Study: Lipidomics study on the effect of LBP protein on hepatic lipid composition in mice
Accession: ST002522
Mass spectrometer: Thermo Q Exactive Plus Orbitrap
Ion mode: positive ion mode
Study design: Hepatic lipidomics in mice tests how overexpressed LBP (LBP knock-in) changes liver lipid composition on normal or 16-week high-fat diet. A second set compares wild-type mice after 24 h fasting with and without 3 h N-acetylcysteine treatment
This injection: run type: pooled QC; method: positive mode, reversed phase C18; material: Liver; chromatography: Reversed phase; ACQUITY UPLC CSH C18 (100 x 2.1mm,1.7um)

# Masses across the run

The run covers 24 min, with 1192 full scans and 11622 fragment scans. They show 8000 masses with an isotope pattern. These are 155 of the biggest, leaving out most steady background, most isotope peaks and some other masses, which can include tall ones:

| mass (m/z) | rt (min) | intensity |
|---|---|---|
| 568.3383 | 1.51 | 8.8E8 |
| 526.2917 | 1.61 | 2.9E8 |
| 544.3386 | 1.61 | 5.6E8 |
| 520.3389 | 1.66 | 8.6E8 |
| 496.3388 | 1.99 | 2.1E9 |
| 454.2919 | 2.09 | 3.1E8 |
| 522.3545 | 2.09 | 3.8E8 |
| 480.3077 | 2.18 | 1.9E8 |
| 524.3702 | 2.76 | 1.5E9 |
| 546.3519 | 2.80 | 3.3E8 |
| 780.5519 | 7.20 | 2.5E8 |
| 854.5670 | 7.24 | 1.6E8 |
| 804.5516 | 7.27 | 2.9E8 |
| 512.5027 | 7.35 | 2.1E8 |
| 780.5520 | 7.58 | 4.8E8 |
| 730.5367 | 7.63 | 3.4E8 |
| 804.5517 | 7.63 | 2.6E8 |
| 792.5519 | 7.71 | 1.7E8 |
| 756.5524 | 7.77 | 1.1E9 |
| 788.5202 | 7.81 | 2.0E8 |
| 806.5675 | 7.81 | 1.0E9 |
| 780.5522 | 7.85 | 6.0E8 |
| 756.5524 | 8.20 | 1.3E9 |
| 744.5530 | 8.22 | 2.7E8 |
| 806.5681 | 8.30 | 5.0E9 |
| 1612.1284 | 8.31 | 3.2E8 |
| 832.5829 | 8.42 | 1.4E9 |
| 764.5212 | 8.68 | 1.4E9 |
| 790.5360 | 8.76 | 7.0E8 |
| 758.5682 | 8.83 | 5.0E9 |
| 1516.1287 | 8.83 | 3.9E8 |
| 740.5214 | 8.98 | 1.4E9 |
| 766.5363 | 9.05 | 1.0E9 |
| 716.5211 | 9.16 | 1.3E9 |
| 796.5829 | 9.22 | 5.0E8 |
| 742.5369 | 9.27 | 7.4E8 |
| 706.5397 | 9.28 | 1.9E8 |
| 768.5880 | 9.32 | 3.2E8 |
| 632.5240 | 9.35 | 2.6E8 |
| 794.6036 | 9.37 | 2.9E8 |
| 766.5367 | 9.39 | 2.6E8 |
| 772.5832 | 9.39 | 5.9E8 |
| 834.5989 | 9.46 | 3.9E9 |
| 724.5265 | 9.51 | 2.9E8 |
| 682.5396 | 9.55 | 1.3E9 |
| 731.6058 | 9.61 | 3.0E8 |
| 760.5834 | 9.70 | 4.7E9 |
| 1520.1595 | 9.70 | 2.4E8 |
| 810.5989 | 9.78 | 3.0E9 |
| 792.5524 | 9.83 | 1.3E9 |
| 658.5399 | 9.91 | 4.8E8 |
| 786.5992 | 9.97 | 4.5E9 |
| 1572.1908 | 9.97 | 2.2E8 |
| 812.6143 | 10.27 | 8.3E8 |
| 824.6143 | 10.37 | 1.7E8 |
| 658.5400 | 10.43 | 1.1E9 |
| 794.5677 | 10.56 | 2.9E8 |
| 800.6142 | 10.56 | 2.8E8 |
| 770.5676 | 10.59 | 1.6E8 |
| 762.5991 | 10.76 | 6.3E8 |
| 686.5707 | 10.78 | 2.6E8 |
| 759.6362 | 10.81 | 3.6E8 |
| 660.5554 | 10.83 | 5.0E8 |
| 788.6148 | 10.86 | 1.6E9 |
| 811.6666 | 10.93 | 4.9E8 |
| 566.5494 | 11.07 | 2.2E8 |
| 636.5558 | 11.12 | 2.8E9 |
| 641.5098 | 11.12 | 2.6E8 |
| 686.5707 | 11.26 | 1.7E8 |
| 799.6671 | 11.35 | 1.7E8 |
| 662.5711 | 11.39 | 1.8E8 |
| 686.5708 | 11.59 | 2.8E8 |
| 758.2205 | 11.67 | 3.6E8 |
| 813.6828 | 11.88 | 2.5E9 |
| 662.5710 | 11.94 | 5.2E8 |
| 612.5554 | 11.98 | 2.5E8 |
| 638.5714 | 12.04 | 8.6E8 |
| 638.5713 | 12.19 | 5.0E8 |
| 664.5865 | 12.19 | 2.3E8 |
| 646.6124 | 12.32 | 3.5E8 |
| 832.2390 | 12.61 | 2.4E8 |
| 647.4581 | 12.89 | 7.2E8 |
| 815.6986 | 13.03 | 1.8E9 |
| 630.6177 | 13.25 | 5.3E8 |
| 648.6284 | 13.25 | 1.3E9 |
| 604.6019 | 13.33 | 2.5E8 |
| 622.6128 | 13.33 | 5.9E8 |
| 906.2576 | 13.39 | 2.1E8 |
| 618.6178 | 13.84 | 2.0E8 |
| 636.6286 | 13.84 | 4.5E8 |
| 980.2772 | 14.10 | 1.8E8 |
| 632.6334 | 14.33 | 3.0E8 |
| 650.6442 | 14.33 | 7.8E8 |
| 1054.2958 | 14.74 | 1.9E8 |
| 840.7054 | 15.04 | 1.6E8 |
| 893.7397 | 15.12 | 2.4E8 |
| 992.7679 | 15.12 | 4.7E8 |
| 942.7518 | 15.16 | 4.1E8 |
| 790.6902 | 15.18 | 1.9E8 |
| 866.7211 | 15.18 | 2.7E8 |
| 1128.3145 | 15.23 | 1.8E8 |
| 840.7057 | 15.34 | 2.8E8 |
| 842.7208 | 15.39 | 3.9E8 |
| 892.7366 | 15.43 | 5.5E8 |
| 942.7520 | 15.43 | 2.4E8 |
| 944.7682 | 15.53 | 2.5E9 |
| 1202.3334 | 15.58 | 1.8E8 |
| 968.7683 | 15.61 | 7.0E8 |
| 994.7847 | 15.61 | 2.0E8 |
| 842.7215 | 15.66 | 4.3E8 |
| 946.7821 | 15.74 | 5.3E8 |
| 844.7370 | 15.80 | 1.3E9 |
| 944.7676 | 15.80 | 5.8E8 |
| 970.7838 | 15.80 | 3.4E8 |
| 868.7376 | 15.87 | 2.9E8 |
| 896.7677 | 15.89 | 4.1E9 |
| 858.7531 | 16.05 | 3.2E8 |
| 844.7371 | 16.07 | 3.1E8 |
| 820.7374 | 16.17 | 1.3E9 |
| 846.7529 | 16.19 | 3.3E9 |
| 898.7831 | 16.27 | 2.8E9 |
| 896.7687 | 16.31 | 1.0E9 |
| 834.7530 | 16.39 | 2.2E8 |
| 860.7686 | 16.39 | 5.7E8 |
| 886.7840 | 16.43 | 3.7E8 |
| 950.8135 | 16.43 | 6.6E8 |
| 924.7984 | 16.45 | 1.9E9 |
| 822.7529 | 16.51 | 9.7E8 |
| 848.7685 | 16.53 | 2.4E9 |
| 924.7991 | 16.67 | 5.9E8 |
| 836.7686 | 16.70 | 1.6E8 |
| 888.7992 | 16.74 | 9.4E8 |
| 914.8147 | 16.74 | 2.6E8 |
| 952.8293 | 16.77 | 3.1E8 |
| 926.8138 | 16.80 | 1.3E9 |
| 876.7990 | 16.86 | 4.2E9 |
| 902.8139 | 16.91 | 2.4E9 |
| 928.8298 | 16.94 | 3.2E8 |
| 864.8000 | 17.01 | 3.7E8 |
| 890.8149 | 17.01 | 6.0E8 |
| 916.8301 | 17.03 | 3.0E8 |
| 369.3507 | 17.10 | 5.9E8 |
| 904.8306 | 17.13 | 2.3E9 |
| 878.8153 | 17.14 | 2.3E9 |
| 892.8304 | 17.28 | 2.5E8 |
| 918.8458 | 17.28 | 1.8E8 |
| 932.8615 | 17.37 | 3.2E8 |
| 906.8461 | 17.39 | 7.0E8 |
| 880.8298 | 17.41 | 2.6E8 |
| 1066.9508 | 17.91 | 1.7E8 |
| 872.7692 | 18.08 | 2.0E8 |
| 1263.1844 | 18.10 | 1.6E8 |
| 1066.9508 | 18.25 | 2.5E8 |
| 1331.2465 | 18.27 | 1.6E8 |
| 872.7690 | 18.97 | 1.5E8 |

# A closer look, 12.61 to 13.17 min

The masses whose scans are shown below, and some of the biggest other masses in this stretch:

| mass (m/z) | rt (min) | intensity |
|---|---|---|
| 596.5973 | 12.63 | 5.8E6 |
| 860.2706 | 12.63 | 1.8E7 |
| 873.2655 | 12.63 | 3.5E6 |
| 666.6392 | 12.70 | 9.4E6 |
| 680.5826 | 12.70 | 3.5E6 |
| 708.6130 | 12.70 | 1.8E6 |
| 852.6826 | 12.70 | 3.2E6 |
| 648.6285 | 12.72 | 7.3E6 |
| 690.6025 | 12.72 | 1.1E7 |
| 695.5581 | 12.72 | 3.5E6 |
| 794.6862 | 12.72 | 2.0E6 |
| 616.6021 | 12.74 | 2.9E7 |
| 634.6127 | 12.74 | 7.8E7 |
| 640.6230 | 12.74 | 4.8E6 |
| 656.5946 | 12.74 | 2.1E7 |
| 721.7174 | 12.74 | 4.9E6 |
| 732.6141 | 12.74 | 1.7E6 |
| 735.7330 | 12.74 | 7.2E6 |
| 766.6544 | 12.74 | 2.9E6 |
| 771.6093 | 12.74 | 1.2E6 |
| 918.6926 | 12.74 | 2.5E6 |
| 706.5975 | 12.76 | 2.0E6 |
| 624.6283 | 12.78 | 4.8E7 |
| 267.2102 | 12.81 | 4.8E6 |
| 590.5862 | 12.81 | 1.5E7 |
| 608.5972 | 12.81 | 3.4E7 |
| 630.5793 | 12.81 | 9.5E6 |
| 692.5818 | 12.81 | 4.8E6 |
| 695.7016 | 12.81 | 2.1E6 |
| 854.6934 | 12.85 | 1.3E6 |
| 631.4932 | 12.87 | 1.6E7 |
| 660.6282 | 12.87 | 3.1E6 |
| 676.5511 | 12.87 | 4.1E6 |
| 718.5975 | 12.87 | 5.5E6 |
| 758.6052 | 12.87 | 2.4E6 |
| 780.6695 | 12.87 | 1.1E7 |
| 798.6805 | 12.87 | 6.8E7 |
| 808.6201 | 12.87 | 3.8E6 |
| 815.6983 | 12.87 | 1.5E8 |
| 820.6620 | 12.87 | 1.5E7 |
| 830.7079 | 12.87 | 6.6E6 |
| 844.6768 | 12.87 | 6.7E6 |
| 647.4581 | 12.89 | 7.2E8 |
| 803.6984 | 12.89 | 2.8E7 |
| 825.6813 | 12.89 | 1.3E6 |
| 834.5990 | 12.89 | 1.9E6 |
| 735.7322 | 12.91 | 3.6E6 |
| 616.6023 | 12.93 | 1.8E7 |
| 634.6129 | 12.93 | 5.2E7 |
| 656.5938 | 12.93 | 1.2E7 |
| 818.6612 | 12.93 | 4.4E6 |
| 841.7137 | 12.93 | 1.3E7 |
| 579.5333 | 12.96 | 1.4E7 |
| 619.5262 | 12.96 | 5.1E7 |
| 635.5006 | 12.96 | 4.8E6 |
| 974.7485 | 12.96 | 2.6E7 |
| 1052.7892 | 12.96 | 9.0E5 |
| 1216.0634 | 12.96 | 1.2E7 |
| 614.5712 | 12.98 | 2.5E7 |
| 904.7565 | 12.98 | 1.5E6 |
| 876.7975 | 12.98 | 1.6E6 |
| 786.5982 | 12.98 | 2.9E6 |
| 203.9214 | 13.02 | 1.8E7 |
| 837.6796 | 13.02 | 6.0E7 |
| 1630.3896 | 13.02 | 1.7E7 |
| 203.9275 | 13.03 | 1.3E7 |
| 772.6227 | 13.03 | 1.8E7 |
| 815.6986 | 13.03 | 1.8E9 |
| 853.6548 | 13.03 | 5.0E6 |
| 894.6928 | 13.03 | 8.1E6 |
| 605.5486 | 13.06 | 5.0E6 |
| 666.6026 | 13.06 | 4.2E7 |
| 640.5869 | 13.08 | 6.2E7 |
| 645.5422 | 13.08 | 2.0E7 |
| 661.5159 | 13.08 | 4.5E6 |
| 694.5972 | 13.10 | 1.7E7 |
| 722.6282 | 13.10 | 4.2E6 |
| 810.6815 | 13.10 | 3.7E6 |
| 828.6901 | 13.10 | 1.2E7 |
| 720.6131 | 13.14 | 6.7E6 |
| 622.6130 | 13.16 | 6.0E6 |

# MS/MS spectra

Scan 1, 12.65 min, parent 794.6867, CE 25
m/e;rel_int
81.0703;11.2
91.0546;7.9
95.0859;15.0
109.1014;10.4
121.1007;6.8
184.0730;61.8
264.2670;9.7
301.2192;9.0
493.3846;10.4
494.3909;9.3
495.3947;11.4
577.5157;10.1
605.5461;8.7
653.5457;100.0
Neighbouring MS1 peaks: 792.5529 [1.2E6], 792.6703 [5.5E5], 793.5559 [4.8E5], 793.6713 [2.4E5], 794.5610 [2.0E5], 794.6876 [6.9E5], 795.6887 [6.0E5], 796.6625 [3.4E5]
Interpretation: By mass alone: 121.1007 C9H13+, 109.1014 C8H13+, 95.0859 C7H11+, 91.0546 C7H7+, 81.0703 C6H9+.

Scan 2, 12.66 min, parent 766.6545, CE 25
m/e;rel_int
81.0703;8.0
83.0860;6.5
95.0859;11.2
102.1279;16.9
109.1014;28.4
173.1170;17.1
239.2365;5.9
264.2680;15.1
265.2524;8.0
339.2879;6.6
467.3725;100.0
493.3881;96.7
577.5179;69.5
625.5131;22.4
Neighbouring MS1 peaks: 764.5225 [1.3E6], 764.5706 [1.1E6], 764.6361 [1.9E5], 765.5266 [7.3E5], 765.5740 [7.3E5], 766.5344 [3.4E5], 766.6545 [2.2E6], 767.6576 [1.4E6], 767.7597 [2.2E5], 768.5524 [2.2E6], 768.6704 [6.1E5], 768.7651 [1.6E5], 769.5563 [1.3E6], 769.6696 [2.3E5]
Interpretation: Composition C46H88NO7+; not identified further.
Peak assignments:
  81.0703 C6H9+
  83.0860 C6H11+
  95.0859 C7H11+
  109.1014 C8H13+
  173.1170 C9H17O3+
  239.2365 C16H31O+
  264.2680 C18H34N+
  265.2524 C18H33O+
  467.3725 C28H51O5+
  493.3881 C30H53O5+
  577.5179 C37H69O4+

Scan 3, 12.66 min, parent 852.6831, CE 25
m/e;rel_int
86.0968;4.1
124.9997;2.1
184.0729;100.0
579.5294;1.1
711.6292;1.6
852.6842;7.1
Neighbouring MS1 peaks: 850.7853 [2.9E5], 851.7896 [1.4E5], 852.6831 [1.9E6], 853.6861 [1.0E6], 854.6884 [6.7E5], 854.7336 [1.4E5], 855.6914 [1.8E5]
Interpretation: [M+H]+ of PC O-42:4, C50H94NO7P (rule-based lipid annotation). Only the total of carbons and double bonds is known.
Peak assignments:
  86.0968 C5H12N+
  184.0729 C5H15NO4P+
  852.6842 precursor

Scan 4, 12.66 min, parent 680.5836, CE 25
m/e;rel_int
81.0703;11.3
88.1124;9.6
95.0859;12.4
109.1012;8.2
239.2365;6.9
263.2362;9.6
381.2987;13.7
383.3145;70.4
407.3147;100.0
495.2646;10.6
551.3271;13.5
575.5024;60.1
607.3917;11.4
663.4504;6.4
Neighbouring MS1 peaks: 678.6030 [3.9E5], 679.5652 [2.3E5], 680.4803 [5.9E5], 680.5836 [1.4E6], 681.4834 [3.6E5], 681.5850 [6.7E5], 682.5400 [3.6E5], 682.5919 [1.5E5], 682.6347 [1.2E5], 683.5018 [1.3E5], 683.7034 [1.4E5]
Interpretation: Likely formula C41H74O6 ([M+NH4]+, ion C41H78NO6+).
Peak assignments:
  81.0703 C6H9+
  95.0859 C7H11+
  109.1012 C8H13+
  239.2365 C16H31O+
  407.3147 C25H43O4+
  575.5024 C37H67O4+

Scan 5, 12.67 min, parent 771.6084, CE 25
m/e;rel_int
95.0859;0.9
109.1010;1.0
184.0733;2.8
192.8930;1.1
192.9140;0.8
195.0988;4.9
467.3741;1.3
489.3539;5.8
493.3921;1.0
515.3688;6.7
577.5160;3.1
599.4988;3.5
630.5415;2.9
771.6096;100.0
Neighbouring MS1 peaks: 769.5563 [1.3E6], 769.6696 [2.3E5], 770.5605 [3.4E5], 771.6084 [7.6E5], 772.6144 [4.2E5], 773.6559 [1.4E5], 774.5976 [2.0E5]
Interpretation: By mass alone: 109.1010 C8H13+, 95.0859 C7H11+.

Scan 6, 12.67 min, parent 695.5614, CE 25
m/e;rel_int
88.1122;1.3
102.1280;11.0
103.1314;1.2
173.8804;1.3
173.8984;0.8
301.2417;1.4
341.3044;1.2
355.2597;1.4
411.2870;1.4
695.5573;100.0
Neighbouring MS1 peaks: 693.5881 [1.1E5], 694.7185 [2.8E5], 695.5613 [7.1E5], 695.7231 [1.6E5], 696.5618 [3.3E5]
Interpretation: By mass alone: 102.1280 C6H16N+, 88.1122 C5H14N+.

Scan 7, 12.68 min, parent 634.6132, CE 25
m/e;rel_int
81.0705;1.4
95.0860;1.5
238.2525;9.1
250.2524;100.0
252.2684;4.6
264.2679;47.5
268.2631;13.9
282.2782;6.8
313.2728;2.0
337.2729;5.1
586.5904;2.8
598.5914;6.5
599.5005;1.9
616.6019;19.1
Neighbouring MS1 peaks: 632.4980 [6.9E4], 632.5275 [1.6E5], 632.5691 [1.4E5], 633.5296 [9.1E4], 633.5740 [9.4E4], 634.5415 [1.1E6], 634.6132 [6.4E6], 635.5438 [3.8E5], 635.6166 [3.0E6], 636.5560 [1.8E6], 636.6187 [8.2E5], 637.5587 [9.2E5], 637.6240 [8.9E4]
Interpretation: Level 3: Cer 41:2;O2 | C41H79NO3 | [M+H]+. Sum composition; the individual chains are not resolved.
Peak assignments:
  238.2525 C16H32N+
  250.2524 C17H32N+
  252.2684 C17H34N+
  264.2679 C18H34N+
  268.2631 C17H34NO+
  337.2729 C21H37O3+
  598.5914 C41H76NO+ loss of 2 H2O
  616.6019 C41H78NO2+ loss of H2O

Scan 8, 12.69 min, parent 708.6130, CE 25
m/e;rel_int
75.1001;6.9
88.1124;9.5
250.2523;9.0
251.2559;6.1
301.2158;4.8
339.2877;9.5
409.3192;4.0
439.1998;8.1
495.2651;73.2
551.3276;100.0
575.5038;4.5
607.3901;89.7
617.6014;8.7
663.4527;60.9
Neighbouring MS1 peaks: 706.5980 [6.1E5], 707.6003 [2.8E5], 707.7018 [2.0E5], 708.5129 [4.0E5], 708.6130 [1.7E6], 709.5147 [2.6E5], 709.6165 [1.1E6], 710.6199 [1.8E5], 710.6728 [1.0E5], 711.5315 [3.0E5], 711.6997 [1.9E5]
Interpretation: Ion formula probably C43H82NO6+. The call may need more than this one scan. Much of the strong signal is not assigned to this ion.

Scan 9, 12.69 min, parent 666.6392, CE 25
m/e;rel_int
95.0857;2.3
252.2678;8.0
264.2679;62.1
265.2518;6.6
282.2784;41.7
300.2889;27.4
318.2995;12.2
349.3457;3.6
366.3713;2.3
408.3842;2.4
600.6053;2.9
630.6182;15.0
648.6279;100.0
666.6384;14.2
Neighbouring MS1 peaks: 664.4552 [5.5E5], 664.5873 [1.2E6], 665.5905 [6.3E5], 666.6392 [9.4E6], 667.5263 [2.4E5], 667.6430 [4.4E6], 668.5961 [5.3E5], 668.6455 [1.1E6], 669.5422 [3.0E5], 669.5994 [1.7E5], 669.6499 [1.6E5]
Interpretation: Composition C42H84NO4+; not identified further.
Peak assignments:
  264.2679 C18H34N+
  300.2889 C18H38NO2+
  318.2995 C18H40NO3+
  630.6182 C42H80NO2+ loss of 2 H2O
  648.6279 C42H82NO3+ loss of H2O
  666.6384 precursor

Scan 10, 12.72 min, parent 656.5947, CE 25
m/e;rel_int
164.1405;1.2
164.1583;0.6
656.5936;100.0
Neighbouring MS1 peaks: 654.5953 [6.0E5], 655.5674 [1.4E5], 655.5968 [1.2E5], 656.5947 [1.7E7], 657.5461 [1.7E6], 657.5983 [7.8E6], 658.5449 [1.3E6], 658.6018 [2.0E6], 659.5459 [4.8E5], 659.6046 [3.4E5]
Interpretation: Comes out with scan 7, and together they fit one molecule, C41H79NO3, as [M+H]+ there and [M+Na]+ here. [M+Na]+ of Cer 41:2;O2, C41H79NO3. Another ion of the same compound would help confirm this.
Peak assignments:
  164.1405 C9H19NNa+
  656.5936 precursor

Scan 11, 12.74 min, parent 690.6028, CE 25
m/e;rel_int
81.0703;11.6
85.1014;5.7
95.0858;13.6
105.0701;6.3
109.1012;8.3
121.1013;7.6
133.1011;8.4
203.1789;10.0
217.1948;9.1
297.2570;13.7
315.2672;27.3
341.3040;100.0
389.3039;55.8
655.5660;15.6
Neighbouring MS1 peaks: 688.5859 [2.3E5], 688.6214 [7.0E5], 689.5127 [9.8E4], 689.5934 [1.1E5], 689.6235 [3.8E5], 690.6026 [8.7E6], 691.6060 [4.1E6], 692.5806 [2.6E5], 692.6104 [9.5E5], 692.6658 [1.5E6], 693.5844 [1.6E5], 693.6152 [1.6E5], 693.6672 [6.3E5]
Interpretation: [M+NH4]+ of DG 18:0_22:4, C43H76O5 (rule-based lipid annotation). Double-bond positions are not determined.
Peak assignments:
  81.0703 C6H9+
  85.1014 C6H13+
  95.0858 C7H11+
  105.0701 C8H9+
  109.1012 C8H13+
  121.1013 C9H13+
  133.1011 C10H13+
  203.1789 C15H23+
  217.1948 C16H25+
  297.2570 C22H33+
  655.5660 C43H75O4+ loss of H2O + NH3

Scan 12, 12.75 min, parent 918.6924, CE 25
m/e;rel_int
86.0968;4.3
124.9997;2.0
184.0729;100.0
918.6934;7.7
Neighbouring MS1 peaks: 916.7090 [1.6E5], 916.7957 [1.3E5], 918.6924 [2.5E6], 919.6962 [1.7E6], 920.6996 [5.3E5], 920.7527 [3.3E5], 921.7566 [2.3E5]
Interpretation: Likely formula C54H96NO8P ([M+H]+, ion C54H97NO8P+).
Peak assignments:
  86.0968 C5H12N+
  184.0729 C5H15NO4P+
  918.6934 precursor

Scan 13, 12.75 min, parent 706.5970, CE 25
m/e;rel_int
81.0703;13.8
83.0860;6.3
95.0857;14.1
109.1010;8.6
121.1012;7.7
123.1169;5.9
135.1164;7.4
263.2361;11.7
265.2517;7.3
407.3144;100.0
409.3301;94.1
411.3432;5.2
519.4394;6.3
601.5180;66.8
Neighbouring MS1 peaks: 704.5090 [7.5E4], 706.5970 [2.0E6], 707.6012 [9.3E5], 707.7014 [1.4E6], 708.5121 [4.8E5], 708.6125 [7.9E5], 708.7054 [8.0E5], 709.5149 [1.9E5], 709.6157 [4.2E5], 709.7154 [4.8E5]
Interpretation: [M+NH4]+ of TG 40:3, C43H76O6 (rule-based lipid annotation). Sum composition; the individual chains are not resolved.
Peak assignments:
  81.0703 C6H9+
  83.0860 C6H11+
  95.0857 C7H11+
  109.1010 C8H13+
  121.1012 C9H13+
  123.1169 C9H15+
  135.1164 C10H15+
  409.3301 C25H45O4+
  519.4394 C33H59O4+
  601.5180 C39H69O4+

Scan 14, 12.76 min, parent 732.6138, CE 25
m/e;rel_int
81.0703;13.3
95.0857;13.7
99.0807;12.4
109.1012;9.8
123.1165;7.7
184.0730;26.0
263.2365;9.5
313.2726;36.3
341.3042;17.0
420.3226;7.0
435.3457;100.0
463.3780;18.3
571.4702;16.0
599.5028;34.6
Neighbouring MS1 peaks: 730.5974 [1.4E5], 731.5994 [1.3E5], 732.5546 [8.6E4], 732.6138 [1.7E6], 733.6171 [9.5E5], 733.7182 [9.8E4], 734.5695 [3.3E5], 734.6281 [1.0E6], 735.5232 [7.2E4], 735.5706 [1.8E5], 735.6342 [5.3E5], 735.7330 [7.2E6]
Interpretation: [M+NH4]+ of TG 42:4, C45H78O6 (rule-based lipid annotation).
Peak assignments:
  81.0703 C6H9+
  95.0857 C7H11+
  99.0807 C6H11O+
  109.1012 C8H13+
  123.1165 C9H15+
  263.2365 C18H31O+
  341.3042 C21H41O3+
  435.3457 C27H47O4+
  463.3780 C29H51O4+
  599.5028 C39H67O4+

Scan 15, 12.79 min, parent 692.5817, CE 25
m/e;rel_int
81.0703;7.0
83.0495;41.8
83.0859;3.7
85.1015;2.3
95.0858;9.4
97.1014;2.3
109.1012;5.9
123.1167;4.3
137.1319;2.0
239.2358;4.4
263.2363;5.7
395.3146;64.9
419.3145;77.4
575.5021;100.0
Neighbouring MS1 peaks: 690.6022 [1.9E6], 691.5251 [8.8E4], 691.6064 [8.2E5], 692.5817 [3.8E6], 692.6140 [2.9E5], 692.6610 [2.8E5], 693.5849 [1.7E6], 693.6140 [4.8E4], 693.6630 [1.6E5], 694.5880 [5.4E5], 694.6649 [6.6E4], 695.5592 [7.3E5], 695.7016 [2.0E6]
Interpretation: Best formula C42H74O6 as [M+NH4]+; not identified further.
Peak assignments:
  81.0703 C6H9+
  83.0495 C5H7O+
  95.0858 C7H11+
  109.1012 C8H13+
  123.1167 C9H15+
  263.2363 C18H31O+
  395.3146 C24H43O4+
  419.3145 C26H43O4+
  575.5021 C37H67O4+

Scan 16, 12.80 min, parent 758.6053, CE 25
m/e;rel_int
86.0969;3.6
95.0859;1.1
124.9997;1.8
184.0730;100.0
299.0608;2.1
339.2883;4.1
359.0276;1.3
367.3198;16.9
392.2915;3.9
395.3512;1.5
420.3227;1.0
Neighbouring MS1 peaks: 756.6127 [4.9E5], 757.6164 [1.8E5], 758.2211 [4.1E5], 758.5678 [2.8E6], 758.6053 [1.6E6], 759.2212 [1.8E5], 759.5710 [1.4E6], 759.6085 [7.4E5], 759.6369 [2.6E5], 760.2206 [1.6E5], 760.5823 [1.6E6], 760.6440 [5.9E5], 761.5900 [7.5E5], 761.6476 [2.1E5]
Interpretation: Likely formula C43H84NO7P ([M+H]+, ion C43H85NO7P+). A better scan would help confirm this. The spectrum may be mixed.
Peak assignments:
  184.0730 C5H15NO4P+
  367.3198 C23H43O3+

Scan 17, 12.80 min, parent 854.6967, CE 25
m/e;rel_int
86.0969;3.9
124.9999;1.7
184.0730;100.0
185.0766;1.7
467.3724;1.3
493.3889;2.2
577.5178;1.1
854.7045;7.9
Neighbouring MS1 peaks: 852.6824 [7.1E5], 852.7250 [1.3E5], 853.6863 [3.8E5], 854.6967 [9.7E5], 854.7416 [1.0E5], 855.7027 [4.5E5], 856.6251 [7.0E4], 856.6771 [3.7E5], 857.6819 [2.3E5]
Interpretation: Level 3: PC O-42:3 | C50H96NO7P | [M+H]+. Sum composition; the individual chains are not resolved.
Peak assignments:
  184.0730 C5H15NO4P+
  854.7045 precursor

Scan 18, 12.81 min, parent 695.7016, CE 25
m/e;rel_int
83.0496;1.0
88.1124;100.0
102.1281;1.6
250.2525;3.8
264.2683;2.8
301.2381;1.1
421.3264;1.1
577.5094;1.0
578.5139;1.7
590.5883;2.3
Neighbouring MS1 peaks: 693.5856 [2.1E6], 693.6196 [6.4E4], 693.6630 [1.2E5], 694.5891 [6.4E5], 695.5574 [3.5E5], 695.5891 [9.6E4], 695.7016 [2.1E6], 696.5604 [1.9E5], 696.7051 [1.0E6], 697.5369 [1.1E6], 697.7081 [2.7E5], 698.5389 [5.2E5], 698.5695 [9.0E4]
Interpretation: C44H91N2O3+ fits the precursor's mass; [M+H]+ of C44H90N2O3. Structure not assigned.
Peak assignments:
  88.1124 C5H14N+

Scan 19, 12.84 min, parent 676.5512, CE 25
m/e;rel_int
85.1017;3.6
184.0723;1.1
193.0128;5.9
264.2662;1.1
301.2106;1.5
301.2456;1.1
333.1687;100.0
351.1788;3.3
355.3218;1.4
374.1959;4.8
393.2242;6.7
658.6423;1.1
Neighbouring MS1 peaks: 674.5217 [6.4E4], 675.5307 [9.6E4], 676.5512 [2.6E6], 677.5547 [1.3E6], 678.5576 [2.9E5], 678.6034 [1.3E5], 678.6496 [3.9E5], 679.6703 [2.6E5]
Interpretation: Likely formula C41H70O6 ([M+NH4]+, ion C41H74NO6+).
Peak assignments:
  193.0128 C9H5O5+
  333.1687 C19H25O5+

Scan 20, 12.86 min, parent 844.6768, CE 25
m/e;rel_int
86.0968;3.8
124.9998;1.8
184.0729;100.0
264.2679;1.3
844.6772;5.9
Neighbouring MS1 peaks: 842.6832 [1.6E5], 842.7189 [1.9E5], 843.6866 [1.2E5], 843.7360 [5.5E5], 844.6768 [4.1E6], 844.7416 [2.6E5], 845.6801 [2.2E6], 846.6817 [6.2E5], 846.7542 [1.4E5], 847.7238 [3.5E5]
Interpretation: Likely formula C48H94NO8P ([M+H]+, ion C48H95NO8P+).
Peak assignments:
  184.0729 C5H15NO4P+
  844.6772 precursor

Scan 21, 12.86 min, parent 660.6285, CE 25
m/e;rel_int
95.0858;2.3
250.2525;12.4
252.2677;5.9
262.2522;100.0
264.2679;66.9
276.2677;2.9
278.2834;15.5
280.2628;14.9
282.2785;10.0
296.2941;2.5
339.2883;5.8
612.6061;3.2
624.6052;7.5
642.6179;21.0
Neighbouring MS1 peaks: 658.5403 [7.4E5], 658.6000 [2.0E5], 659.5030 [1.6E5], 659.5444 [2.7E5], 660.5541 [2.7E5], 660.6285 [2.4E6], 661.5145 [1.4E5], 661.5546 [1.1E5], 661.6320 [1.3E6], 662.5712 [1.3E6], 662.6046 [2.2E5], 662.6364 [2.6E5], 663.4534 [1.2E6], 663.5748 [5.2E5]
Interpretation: Cer 43:3;O2, C43H81NO3, [M+H]+; ceramide by its class-specific fragments. Only the total of carbons and double bonds is known.
Peak assignments:
  250.2525 C17H32N+
  264.2679 C18H34N+
  280.2628 C18H34NO+
  282.2785 C18H36NO+
  642.6179 C43H80NO2+ loss of H2O

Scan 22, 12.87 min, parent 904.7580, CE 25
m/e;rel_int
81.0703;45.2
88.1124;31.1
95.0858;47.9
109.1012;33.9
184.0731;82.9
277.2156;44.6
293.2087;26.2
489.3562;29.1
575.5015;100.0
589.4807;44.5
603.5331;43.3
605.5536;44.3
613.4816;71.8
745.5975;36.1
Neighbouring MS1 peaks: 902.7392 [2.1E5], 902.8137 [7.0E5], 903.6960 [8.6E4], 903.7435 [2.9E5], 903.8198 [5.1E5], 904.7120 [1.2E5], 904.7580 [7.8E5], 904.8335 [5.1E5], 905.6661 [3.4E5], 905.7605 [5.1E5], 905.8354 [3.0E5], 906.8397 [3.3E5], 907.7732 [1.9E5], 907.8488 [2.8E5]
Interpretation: By mass alone: 109.1012 C8H13+, 95.0858 C7H11+, 88.1124 C5H14N+, 81.0703 C6H9+.

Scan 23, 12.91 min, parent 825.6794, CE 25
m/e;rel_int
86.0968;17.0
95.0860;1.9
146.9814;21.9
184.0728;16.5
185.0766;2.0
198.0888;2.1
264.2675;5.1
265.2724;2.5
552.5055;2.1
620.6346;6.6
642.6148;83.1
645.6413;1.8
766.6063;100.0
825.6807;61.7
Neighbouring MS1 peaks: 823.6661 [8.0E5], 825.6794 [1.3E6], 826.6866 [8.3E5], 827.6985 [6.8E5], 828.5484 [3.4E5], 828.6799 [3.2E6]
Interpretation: Ion formula probably C46H95N2NaO6P+.
Peak assignments:
  86.0968 C5H12N+
  146.9814 C2H5NaO4P+
  264.2675 C16H35NNa+
  620.6346 C41H82NO2+
  642.6148 C41H81NNaO2+
  825.6807 precursor

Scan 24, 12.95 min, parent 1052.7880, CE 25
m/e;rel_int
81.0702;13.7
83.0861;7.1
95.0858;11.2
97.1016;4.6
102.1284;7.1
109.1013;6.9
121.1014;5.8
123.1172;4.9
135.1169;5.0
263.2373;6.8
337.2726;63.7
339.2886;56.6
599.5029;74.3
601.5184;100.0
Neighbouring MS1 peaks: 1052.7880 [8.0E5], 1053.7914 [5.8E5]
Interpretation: By mass alone: 121.1014 C9H13+, 109.1013 C8H13+, 102.1284 C6H16N+, 95.0858 C7H11+, 83.0861 C6H11+, 81.0702 C6H9+.

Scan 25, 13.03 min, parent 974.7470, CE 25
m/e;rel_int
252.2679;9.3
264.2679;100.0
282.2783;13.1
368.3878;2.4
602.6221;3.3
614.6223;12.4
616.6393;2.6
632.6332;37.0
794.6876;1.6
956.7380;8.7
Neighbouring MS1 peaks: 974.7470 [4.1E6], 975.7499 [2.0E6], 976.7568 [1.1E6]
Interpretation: Hex2Cer 18:1;O2/24:0, C54H103NO13, [M+H]+ (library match). Double-bond positions are not determined.
Peak assignments:
  252.2679 C17H34N+
  264.2679 C18H34N+
  602.6221 C41H80NO+
  614.6223 C42H80NO+
  632.6332 C42H82NO2+
  956.7380 C54H102NO12+ loss of H2O

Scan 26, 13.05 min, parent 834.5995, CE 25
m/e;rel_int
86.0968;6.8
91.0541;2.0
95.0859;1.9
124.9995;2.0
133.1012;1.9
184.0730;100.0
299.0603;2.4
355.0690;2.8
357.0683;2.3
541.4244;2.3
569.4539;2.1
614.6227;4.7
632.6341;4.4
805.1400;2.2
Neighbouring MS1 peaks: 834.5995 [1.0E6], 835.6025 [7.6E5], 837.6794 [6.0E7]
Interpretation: Lipid: PC 40:6 (C48H84NO8P, [M+H]+). Sum composition; the individual chains are not resolved.
Peak assignments:
  86.0968 C5H12N+
  184.0730 C5H15NO4P+
  614.6227 C42H80NO+
  632.6341 C42H82NO2+

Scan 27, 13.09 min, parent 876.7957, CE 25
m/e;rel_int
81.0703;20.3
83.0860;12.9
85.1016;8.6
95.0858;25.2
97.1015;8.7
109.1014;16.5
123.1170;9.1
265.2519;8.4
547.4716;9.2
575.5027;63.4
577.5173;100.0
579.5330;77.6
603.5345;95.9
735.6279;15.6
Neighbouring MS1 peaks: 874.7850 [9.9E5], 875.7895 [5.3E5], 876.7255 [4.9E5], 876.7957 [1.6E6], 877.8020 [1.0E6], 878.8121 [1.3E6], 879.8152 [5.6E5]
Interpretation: Lipid: TG 52:2 (C55H102O6, [M+NH4]+). Only the total of carbons and double bonds is known.
Peak assignments:
  81.0703 C6H9+
  83.0860 C6H11+
  85.1016 C6H13+
  95.0858 C7H11+
  97.1015 C7H13+
  109.1014 C8H13+
  123.1170 C9H15+
  265.2519 C18H33O+
  547.4716 C35H63O4+
  575.5027 C37H67O4+
  603.5345 C39H71O4+

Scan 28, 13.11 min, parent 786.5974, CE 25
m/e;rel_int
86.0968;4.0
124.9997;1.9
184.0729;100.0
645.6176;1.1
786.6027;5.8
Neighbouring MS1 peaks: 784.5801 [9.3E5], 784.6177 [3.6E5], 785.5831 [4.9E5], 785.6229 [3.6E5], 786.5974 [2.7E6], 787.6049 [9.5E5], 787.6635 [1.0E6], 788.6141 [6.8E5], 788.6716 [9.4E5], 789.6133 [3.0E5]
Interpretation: Composition C44H85NO8P+; not identified further.
Peak assignments:
  184.0729 C5H15NO4P+
  786.6027 precursor

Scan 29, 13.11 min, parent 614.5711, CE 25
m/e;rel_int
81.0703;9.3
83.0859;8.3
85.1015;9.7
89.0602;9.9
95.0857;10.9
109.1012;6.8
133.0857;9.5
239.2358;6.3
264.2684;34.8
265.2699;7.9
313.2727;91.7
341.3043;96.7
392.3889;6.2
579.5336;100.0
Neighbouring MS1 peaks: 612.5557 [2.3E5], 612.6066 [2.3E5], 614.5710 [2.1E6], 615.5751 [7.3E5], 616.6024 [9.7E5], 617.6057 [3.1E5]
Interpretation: Composition C37H76NO5+; not identified further. Class: Glycerolipids.
Peak assignments:
  81.0703 C6H9+
  83.0859 C6H11+
  85.1015 C6H13+
  95.0857 C7H11+
  109.1012 C8H13+
  264.2684 C18H34N+
  341.3043 C21H41O3+
  579.5336 C37H71O4+ loss of H2O + NH3

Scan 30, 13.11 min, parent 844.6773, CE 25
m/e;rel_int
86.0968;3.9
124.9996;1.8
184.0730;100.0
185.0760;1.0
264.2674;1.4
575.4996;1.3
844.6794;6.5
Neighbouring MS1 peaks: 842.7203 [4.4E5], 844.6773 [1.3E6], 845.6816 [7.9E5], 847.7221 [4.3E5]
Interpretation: Lipid: PC 40:1 (C48H94NO8P, [M+H]+). Sum composition; the individual chains are not resolved.
Peak assignments:
  184.0730 C5H15NO4P+
  844.6794 precursor

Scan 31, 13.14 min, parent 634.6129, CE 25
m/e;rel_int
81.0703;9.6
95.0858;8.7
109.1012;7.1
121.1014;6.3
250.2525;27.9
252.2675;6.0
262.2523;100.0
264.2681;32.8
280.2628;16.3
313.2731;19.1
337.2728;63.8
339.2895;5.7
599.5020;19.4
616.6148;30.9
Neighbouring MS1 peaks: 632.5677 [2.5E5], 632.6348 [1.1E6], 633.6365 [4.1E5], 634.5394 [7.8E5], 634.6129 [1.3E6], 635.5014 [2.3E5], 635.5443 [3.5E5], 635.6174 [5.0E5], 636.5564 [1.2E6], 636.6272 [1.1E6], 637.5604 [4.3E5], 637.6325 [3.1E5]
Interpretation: Lipid: Cer 41:2;O2 (C41H79NO3, [M+H]+). Sum composition; the individual chains are not resolved.
Peak assignments:
  81.0703 C6H9+
  95.0858 C7H11+
  109.1012 C8H13+
  121.1014 C9H13+
  250.2525 C17H32N+
  262.2523 C18H32N+
  264.2681 C18H34N+
  280.2628 C18H34NO+
  313.2731 C19H37O3+
  337.2728 C21H37O3+
  339.2895 C21H39O3+

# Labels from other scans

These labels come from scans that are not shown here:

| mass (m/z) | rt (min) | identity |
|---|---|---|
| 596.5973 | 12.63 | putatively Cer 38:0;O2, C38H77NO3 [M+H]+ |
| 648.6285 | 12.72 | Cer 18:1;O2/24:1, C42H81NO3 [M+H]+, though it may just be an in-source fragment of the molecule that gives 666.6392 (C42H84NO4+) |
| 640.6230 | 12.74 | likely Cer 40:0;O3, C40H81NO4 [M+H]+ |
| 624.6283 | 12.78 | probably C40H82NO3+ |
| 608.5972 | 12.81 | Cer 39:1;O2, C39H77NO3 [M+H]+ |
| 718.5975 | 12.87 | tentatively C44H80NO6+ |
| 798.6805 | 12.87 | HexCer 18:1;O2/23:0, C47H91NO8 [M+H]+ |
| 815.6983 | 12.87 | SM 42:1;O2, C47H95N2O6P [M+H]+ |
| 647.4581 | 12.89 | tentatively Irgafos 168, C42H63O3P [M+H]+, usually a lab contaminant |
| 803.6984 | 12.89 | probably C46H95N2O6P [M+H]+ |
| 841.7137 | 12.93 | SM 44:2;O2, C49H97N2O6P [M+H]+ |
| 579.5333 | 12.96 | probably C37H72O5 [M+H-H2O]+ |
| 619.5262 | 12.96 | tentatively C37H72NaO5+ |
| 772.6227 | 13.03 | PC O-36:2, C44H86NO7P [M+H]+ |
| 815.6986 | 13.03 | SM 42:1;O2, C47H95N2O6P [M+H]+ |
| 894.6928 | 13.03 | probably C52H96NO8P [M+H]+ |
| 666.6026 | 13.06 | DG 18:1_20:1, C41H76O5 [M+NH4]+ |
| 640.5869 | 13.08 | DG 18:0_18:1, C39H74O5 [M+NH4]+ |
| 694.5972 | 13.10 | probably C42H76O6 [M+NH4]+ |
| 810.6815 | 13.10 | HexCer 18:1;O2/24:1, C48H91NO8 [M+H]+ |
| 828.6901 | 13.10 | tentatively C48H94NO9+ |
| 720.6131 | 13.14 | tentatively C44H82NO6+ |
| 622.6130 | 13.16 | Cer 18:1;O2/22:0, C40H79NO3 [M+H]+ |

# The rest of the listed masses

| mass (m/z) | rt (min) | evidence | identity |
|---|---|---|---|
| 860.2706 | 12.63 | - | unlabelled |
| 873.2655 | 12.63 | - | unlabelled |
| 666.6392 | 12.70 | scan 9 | C42H84NO4+ |
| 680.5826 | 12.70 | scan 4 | probably C41H74O6 [M+NH4]+ |
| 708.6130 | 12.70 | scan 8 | tentatively C43H82NO6+ (the spectrum may be mixed) |
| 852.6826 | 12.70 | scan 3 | PC O-42:4, C50H94NO7P [M+H]+ |
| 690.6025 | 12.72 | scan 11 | DG 18:0_22:4, C43H76O5 [M+NH4]+ |
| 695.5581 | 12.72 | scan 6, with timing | probably [M+Na]+ of the molecule that gives 690.6025 (DG 18:0_22:4) |
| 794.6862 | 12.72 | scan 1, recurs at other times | unlabelled (perhaps background, or a peak's tail) |
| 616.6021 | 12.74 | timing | probably [M+H-H2O]+ of the molecule that gives 634.6127 (Cer 41:2;O2) |
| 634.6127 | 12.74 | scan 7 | Cer 41:2;O2, C41H79NO3 [M+H]+ |
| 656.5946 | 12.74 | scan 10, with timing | probably [M+Na]+ of the molecule that gives 634.6127 (Cer 41:2;O2) |
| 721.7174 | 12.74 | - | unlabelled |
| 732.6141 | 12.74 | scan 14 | TG 42:4, C45H78O6 [M+NH4]+ |
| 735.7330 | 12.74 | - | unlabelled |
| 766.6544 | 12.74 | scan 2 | C46H88NO7+ |
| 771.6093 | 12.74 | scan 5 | unlabelled |
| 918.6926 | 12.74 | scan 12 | probably C54H96NO8P [M+H]+ |
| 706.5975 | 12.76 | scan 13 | TG 40:3, C43H76O6 [M+NH4]+ |
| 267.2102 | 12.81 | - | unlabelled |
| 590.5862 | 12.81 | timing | probably [M+H-H2O]+ of the molecule that gives 608.5972 (Cer 39:1;O2) |
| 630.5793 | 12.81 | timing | probably [M+Na]+ of the molecule that gives 608.5972 (Cer 39:1;O2) |
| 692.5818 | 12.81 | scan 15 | probably C42H74O6 [M+NH4]+ |
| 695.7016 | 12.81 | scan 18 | probably C44H90N2O3 [M+H]+ |
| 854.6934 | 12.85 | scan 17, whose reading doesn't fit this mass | unlabelled |
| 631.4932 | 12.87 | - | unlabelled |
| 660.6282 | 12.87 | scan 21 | Cer 43:3;O2, C43H81NO3 [M+H]+ |
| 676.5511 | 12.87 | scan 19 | probably C41H70O6 [M+NH4]+ |
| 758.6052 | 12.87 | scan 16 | probably C43H84NO7P [M+H]+ (the spectrum may be mixed) |
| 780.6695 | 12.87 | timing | probably [M+H-H2O]+ of the molecule that gives 798.6805 (HexCer 18:1;O2/23:0) |
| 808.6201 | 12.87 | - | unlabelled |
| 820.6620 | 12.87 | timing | probably [M+Na]+ of the molecule that gives 798.6805 (HexCer 18:1;O2/23:0) |
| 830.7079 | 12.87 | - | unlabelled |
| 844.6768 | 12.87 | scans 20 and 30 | PC 40:1, C48H94NO8P [M+H]+ |
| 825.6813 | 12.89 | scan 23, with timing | probably [M+Na]+ of the molecule that gives 803.6984 (C46H95N2O6P) |
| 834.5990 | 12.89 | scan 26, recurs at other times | PC 40:6, C48H84NO8P [M+H]+ (perhaps background, or a peak's tail) |
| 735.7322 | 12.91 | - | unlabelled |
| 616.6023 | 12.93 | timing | probably [M+H-H2O]+ of the molecule that gives 634.6129 (Cer 41:2;O2) |
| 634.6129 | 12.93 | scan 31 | Cer 41:2;O2, C41H79NO3 [M+H]+ |
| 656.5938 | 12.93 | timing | probably [M+Na]+ of the molecule that gives 634.6129 (Cer 41:2;O2) |
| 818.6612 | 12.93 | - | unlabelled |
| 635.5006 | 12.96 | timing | probably [M+K]+ of the molecule that gives 579.5333 (C37H72O5) |
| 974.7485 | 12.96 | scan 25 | putatively Hex2Cer 18:1;O2/24:0, C54H103NO13 [M+H]+ |
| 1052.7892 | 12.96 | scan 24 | unlabelled |
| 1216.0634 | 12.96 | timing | probably [2M+Na]+ of the molecule that gives 579.5333 (C37H72O5) |
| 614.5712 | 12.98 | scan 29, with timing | probably [M+NH4]+ of the molecule that gives 579.5333 (C37H72O5) |
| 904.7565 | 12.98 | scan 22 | unlabelled |
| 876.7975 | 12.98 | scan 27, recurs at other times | TG 52:2, C55H102O6 [M+NH4]+ (perhaps background, or a peak's tail) |
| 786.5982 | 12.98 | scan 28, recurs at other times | C44H85NO8P+ (perhaps background, or a peak's tail) |
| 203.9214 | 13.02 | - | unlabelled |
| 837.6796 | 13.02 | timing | probably [M+Na]+ of the molecule that gives 815.6986 (SM 42:1;O2) |
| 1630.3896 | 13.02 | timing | probably [2M+H]+ of the molecule that gives 815.6986 (SM 42:1;O2) |
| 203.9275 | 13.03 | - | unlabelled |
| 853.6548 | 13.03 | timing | probably [M+K]+ of the molecule that gives 815.6986 (SM 42:1;O2) |
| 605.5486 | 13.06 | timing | probably [M+H-H2O]+ of the molecule that gives 640.5869 (DG 18:0_18:1) |
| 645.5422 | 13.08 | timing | probably [M+Na]+ of the molecule that gives 640.5869 (DG 18:0_18:1) |
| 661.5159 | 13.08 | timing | probably [M+K]+ of the molecule that gives 640.5869 (DG 18:0_18:1) |
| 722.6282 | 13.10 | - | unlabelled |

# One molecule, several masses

- At 12.72 min, 2 masses probably come from one molecule, DG 18:0_22:4 (C43H76O5): 690.6025 [M+NH4]+ and 695.5581 [M+Na]+.
- At 12.74 min, 3 masses probably come from one molecule, Cer 41:2;O2 (C41H79NO3): 634.6127 [M+H]+, 656.5946 [M+Na]+ and 616.6021 [M+H-H2O]+.
- At 12.81 min, 3 masses probably come from one molecule, Cer 39:1;O2 (C39H77NO3): 608.5972 [M+H]+, 630.5793 [M+Na]+ and 590.5862 [M+H-H2O]+.
- At 12.87 min, 3 masses probably come from one molecule, HexCer 18:1;O2/23:0 (C47H91NO8): 798.6805 [M+H]+, 820.6620 [M+Na]+ and 780.6695 [M+H-H2O]+.
- At 12.89 min, 2 masses probably come from one molecule, C46H95N2O6P: 803.6984 [M+H]+ and 825.6813 [M+Na]+.
- At 12.93 min, 3 masses probably come from one molecule, Cer 41:2;O2 (C41H79NO3): 634.6129 [M+H]+, 656.5938 [M+Na]+ and 616.6023 [M+H-H2O]+.
- At 12.96 min, 4 masses probably come from one molecule, C37H72O5: 579.5333 [M+H-H2O]+, 614.5712 [M+NH4]+, 635.5006 [M+K]+ and 1216.0634 [2M+Na]+.
- At 13.03 min, 4 masses probably come from one molecule, SM 42:1;O2 (C47H95N2O6P): 815.6986 [M+H]+, 837.6796 [M+Na]+, 853.6548 [M+K]+ and 1630.3896 [2M+H]+.
- At 13.08 min, 4 masses probably come from one molecule, DG 18:0_18:1 (C39H74O5): 640.5869 [M+NH4]+, 645.5422 [M+Na]+, 661.5159 [M+K]+ and 605.5486 [M+H-H2O]+.